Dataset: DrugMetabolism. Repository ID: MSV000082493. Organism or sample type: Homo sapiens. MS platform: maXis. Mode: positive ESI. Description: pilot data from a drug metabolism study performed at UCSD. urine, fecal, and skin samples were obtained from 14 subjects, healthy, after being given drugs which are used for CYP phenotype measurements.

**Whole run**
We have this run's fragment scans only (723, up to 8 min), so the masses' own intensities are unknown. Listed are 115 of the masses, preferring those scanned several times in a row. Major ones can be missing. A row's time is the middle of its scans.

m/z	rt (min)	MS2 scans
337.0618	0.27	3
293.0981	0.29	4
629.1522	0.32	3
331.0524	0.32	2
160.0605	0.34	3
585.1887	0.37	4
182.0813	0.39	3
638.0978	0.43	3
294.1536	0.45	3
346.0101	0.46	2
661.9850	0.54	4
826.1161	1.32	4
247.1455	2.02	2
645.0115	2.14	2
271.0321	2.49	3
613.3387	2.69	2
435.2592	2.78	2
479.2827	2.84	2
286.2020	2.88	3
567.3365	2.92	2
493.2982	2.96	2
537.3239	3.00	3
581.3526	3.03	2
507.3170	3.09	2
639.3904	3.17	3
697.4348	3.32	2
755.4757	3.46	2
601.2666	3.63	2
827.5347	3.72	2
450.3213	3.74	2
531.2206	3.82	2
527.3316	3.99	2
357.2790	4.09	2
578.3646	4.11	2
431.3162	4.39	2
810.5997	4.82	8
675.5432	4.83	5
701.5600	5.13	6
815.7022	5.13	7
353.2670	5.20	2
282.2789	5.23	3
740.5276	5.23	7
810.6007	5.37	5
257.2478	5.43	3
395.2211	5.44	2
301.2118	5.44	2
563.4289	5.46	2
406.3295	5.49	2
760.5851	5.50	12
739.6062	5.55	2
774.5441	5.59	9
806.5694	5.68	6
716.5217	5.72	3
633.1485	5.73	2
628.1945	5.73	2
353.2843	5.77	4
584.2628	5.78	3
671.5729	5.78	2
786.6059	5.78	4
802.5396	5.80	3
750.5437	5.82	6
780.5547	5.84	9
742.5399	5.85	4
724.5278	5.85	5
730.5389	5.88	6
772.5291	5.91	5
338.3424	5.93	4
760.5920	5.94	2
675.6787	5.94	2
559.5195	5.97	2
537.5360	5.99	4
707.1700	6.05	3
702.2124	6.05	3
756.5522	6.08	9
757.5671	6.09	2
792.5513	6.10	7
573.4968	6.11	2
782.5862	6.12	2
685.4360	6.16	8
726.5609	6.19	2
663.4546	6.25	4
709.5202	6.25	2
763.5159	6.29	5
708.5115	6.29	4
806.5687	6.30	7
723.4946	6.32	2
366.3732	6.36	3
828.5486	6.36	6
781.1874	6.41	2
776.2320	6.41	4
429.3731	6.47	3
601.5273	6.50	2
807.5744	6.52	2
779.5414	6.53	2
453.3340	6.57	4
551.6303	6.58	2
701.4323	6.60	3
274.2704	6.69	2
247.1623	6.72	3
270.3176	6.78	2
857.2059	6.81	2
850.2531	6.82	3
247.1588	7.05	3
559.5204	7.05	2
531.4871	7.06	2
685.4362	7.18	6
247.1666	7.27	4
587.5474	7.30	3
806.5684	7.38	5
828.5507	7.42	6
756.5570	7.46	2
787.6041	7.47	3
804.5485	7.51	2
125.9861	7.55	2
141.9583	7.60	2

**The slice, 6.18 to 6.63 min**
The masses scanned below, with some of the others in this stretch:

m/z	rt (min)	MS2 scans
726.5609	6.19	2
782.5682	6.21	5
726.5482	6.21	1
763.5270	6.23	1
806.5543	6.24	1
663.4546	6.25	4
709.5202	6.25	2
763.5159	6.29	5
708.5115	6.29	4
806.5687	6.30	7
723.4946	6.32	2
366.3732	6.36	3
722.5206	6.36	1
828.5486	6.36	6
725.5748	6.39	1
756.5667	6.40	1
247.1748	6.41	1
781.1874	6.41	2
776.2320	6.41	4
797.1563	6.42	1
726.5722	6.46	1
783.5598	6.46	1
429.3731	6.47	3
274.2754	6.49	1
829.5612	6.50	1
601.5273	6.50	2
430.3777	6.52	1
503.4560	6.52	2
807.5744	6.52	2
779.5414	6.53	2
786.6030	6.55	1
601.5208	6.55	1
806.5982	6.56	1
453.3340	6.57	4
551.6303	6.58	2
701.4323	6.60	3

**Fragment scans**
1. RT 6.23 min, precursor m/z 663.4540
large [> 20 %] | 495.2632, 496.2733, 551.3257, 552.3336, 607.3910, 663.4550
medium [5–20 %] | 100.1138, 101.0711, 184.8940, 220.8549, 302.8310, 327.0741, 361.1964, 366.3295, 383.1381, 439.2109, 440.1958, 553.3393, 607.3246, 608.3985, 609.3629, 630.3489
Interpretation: Neutral losses: C4H8 to 607.3910. [M+H]+ of C42H63O4P; a weak lead is Tris(2,4-di-tert-butylphenyl)phosphate, CC(C)(C)c1ccc(OP(=O)(Oc2ccc(C(C)(C)C)cc2C(C)(C)C)Oc2ccc(C(C)(C)C)cc2C(C)(C)C)c(C(C)(C)C)c1 or something close to it. (p = 0.58).
Ranked candidates for C42H63O4P [M+H]+:
- 0.43 Tris(2,4-di-tert-butylphenyl)phosphate, CC(C)(C)c1ccc(OP(=O)(Oc2ccc(C(C)(C)C)cc2C(C)(C)C)Oc2ccc(C(C)(C)C)cc2C(C)(C)C)c(C(C)(C)C)c1
- 0.05 tris(2,6-ditert-butylphenyl) phosphate, CC(C)(C)c1cccc(C(C)(C)C)c1OP(=O)(Oc1c(C(C)(C)C)cccc1C(C)(C)C)Oc1c(C(C)(C)C)cccc1C(C)(C)C
- 0.52 none of these

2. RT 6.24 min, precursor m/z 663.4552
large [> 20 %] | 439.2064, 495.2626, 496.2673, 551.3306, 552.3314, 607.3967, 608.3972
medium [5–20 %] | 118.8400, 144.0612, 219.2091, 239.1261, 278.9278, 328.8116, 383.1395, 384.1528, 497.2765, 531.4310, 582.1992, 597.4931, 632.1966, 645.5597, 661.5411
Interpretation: Likely Tris(2,4-di-tert-butylphenyl)phosphate, CC(C)(C)c1ccc(OP(=O)(Oc2ccc(C(C)(C)C)cc2C(C)(C)C)Oc2ccc(C(C)(C)C)cc2C(C)(C)C)c(C(C)(C)C)c1 (C42H63O4P, [M+H]+). A better scan would help confirm this. (p = 0.82).
Ranked candidates for C42H63O4P [M+H]+:
- 0.82 Tris(2,4-di-tert-butylphenyl)phosphate, CC(C)(C)c1ccc(OP(=O)(Oc2ccc(C(C)(C)C)cc2C(C)(C)C)Oc2ccc(C(C)(C)C)cc2C(C)(C)C)c(C(C)(C)C)c1
- 0.18 none of these

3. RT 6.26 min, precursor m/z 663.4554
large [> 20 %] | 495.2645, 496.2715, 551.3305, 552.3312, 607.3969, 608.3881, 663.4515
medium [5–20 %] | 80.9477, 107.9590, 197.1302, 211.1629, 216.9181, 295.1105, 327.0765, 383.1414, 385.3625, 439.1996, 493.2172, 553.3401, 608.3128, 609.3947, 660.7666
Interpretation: Likely Tris(2,4-di-tert-butylphenyl)phosphate, CC(C)(C)c1ccc(OP(=O)(Oc2ccc(C(C)(C)C)cc2C(C)(C)C)Oc2ccc(C(C)(C)C)cc2C(C)(C)C)c(C(C)(C)C)c1 (C42H63O4P, [M+H]+). A better scan would help confirm this. (p = 0.82).
Ranked candidates for C42H63O4P [M+H]+:
- 0.82 Tris(2,4-di-tert-butylphenyl)phosphate, CC(C)(C)c1ccc(OP(=O)(Oc2ccc(C(C)(C)C)cc2C(C)(C)C)Oc2ccc(C(C)(C)C)cc2C(C)(C)C)c(C(C)(C)C)c1
- 0.18 none of these

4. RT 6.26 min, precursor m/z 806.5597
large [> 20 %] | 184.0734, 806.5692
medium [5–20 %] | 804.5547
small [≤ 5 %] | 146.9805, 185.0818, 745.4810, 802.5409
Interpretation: C46H81NO8P+; most likely C46H80NO8P as [M+H]+. No structure assigned. (p = 0.93)

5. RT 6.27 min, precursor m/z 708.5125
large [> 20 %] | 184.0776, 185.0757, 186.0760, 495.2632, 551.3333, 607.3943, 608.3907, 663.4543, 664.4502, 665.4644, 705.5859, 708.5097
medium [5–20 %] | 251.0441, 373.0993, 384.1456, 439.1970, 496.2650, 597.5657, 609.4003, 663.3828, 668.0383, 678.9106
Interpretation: Neutral losses: C2H7N to 663.4543. Ion formula probably C37H75NO9P+. A better scan would help confirm this. (p = 0.69)

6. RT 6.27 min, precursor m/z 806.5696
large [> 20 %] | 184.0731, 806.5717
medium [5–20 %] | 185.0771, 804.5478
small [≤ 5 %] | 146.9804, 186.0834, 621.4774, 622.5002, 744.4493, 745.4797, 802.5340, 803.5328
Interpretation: C46H81NO8P+; most likely C46H80NO8P as [M+H]+. No structure assigned. (p = 0.92) Class: Glycerophospholipids.

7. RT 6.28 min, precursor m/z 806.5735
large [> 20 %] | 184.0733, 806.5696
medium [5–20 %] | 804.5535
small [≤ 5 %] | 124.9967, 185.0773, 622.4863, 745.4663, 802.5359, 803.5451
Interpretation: Lipid: PC 38:6 (C46H80NO8P, [M+H]+).

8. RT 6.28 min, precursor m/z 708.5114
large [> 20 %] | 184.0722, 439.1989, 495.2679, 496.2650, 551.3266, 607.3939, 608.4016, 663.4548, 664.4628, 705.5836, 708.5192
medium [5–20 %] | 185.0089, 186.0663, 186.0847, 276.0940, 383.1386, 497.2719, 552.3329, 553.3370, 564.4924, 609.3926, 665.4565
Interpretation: Neutral losses: C2H7N to 663.4548. Ion formula probably C37H75NO9P+. A better scan would help confirm this. (p = 0.67)

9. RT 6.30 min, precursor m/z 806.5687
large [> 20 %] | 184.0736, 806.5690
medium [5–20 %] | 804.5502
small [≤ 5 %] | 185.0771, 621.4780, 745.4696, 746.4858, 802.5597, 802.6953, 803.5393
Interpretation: phosphatidylcholine; PC 38:6; C46H80NO8P; [M+H]+.

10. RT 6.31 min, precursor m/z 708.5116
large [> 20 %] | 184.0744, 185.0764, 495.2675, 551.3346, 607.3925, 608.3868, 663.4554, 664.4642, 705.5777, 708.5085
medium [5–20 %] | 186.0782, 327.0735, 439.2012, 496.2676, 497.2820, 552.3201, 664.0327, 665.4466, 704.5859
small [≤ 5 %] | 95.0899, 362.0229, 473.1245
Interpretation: Neutral losses: C2H7N to 663.4554. Ion formula probably C37H75NO9P+. (p = 0.70) Class: Glycerophospholipids. A better scan would help confirm this.

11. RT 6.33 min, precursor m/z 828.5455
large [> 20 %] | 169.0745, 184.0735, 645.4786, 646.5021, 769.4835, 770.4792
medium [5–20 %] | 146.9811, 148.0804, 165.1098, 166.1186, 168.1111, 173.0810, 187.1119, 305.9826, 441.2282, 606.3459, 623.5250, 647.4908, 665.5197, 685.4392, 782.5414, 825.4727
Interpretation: Comes out with scan 7, and the two masses fit one molecule, C46H80NO8P, as [M+H]+ there and [M+Na]+ here. So this ion is probably C46H80NNaO8P+.

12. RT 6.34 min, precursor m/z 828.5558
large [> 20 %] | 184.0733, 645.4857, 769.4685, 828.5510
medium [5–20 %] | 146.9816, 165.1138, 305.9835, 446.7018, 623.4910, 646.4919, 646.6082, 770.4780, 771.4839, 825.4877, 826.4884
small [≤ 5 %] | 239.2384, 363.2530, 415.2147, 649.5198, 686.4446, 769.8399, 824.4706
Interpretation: Comes out with scan 7, and together they fit one molecule, C46H80NO8P, as [M+H]+ there and [M+Na]+ here. The ion is then C46H80NNaO8P+.

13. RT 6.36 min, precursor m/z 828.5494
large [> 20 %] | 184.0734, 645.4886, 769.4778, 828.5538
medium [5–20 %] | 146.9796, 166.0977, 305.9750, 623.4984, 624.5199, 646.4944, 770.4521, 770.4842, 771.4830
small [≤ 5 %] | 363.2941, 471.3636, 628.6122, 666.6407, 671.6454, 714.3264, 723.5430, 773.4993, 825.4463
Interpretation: Elutes with scan 7, and the two masses fit one molecule, C46H80NO8P, as [M+H]+ there and [M+Na]+ here. So this ion is probably C46H80NNaO8P+.

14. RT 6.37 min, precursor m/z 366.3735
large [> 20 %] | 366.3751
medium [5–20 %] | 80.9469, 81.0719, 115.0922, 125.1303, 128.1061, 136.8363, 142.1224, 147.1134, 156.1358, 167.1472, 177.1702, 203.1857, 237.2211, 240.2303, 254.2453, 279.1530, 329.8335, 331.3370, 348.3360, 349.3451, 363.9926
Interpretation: Neutral losses: NH3 to 349.3451, H2O + NH3 to 331.3370. Ion formula probably C24H48NO+. A better scan would help confirm this.

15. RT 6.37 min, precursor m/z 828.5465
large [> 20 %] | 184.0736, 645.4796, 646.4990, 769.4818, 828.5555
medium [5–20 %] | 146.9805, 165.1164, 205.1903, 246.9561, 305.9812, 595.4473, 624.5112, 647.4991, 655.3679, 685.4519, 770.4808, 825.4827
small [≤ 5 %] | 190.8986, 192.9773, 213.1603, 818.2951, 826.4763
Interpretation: Appears at about the same time as scan 7, and the two masses fit one molecule, C46H80NO8P, as [M+H]+ there and [M+Na]+ here. Without that clue: Ion formula probably C48H79NO8P+. A better scan would help confirm this. (p = 0.53)

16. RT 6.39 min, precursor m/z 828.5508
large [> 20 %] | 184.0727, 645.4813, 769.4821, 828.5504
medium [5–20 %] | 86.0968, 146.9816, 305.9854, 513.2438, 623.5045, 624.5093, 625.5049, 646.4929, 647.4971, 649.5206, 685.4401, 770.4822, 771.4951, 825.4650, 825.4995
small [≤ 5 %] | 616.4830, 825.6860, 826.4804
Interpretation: Appears at about the same time as scan 7, and together they fit one molecule, C46H80NO8P, as [M+H]+ there and [M+Na]+ here. The ion is then C46H80NNaO8P+.

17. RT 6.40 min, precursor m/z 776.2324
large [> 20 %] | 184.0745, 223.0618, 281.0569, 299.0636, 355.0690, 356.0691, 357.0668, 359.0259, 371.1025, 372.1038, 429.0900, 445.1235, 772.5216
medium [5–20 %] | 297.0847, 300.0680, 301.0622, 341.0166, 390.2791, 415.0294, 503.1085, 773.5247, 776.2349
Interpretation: Likely siloxane background ion. (p = 0.95)

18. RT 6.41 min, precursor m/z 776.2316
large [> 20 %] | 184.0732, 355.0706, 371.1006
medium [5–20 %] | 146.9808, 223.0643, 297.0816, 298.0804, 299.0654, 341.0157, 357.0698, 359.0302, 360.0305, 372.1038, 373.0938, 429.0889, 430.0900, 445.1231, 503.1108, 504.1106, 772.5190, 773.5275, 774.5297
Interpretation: Likely siloxane background ion. A better scan would help confirm this. (p = 0.93)

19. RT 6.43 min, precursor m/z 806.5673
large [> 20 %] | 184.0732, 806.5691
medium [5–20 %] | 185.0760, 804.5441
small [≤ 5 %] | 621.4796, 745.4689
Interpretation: PC 38:6, C46H80NO8P, [M+H]+; phosphatidylcholine by its class-specific fragments.

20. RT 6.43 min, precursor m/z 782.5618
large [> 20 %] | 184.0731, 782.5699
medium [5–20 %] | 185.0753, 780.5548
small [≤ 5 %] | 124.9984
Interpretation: No confident formula. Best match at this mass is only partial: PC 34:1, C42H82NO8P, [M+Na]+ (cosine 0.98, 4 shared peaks).

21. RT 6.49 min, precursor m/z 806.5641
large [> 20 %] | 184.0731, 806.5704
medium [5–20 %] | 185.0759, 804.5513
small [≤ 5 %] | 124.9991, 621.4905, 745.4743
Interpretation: Level 3: PC 38:6 | C46H80NO8P | [M+H]+.

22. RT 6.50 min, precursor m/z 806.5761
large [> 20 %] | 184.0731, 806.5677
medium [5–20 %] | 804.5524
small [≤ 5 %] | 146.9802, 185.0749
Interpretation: C46H81NO8P+; most likely C46H80NO8P as [M+H]+. No structure assigned. (p = 0.94)

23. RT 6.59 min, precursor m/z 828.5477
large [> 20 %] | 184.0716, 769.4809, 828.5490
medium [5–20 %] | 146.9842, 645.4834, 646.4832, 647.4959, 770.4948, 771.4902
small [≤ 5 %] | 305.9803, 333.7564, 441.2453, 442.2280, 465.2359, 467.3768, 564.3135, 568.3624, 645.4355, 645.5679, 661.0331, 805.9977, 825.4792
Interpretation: This mass peaks at the same time as that of scan 7, and together they fit one molecule, C46H80NO8P, as [M+H]+ there and [M+Na]+ here. The ion is then C46H80NNaO8P+.

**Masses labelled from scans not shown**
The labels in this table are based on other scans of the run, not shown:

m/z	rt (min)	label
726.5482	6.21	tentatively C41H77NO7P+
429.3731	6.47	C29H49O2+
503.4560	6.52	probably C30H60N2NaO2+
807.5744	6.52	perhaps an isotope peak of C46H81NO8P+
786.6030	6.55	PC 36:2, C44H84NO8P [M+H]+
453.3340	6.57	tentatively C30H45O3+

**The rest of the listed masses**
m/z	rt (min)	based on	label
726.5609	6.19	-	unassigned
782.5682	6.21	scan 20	unassigned
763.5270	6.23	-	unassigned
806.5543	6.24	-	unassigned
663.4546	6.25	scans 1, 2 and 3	likely Tris(2,4-di-tert-butylphenyl)phosphate, C42H63O4P [M+H]+, usually a lab contaminant
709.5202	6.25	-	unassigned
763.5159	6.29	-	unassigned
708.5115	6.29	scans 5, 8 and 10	tentatively C37H75NO9P+
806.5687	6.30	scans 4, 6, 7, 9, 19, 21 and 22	PC 38:6, C46H80NO8P [M+H]+
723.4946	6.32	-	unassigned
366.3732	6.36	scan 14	tentatively C24H48NO+
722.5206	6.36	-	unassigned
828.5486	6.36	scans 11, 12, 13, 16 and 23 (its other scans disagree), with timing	probably [M+Na]+ of the molecule that gives 806.5687 (PC 38:6)
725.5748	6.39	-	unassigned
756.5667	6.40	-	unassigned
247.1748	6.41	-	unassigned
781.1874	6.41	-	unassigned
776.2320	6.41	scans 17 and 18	probably a siloxane background ion
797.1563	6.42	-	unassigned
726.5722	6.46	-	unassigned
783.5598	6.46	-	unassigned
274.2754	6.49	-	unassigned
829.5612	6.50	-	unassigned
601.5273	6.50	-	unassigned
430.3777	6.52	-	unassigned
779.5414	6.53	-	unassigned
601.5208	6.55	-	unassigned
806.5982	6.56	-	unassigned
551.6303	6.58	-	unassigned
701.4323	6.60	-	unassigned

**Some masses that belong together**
- At 6.30 min, 2 masses probably come from one molecule, PC 38:6 (C46H80NO8P): 806.5687 [M+H]+ and 828.5486 [M+Na]+.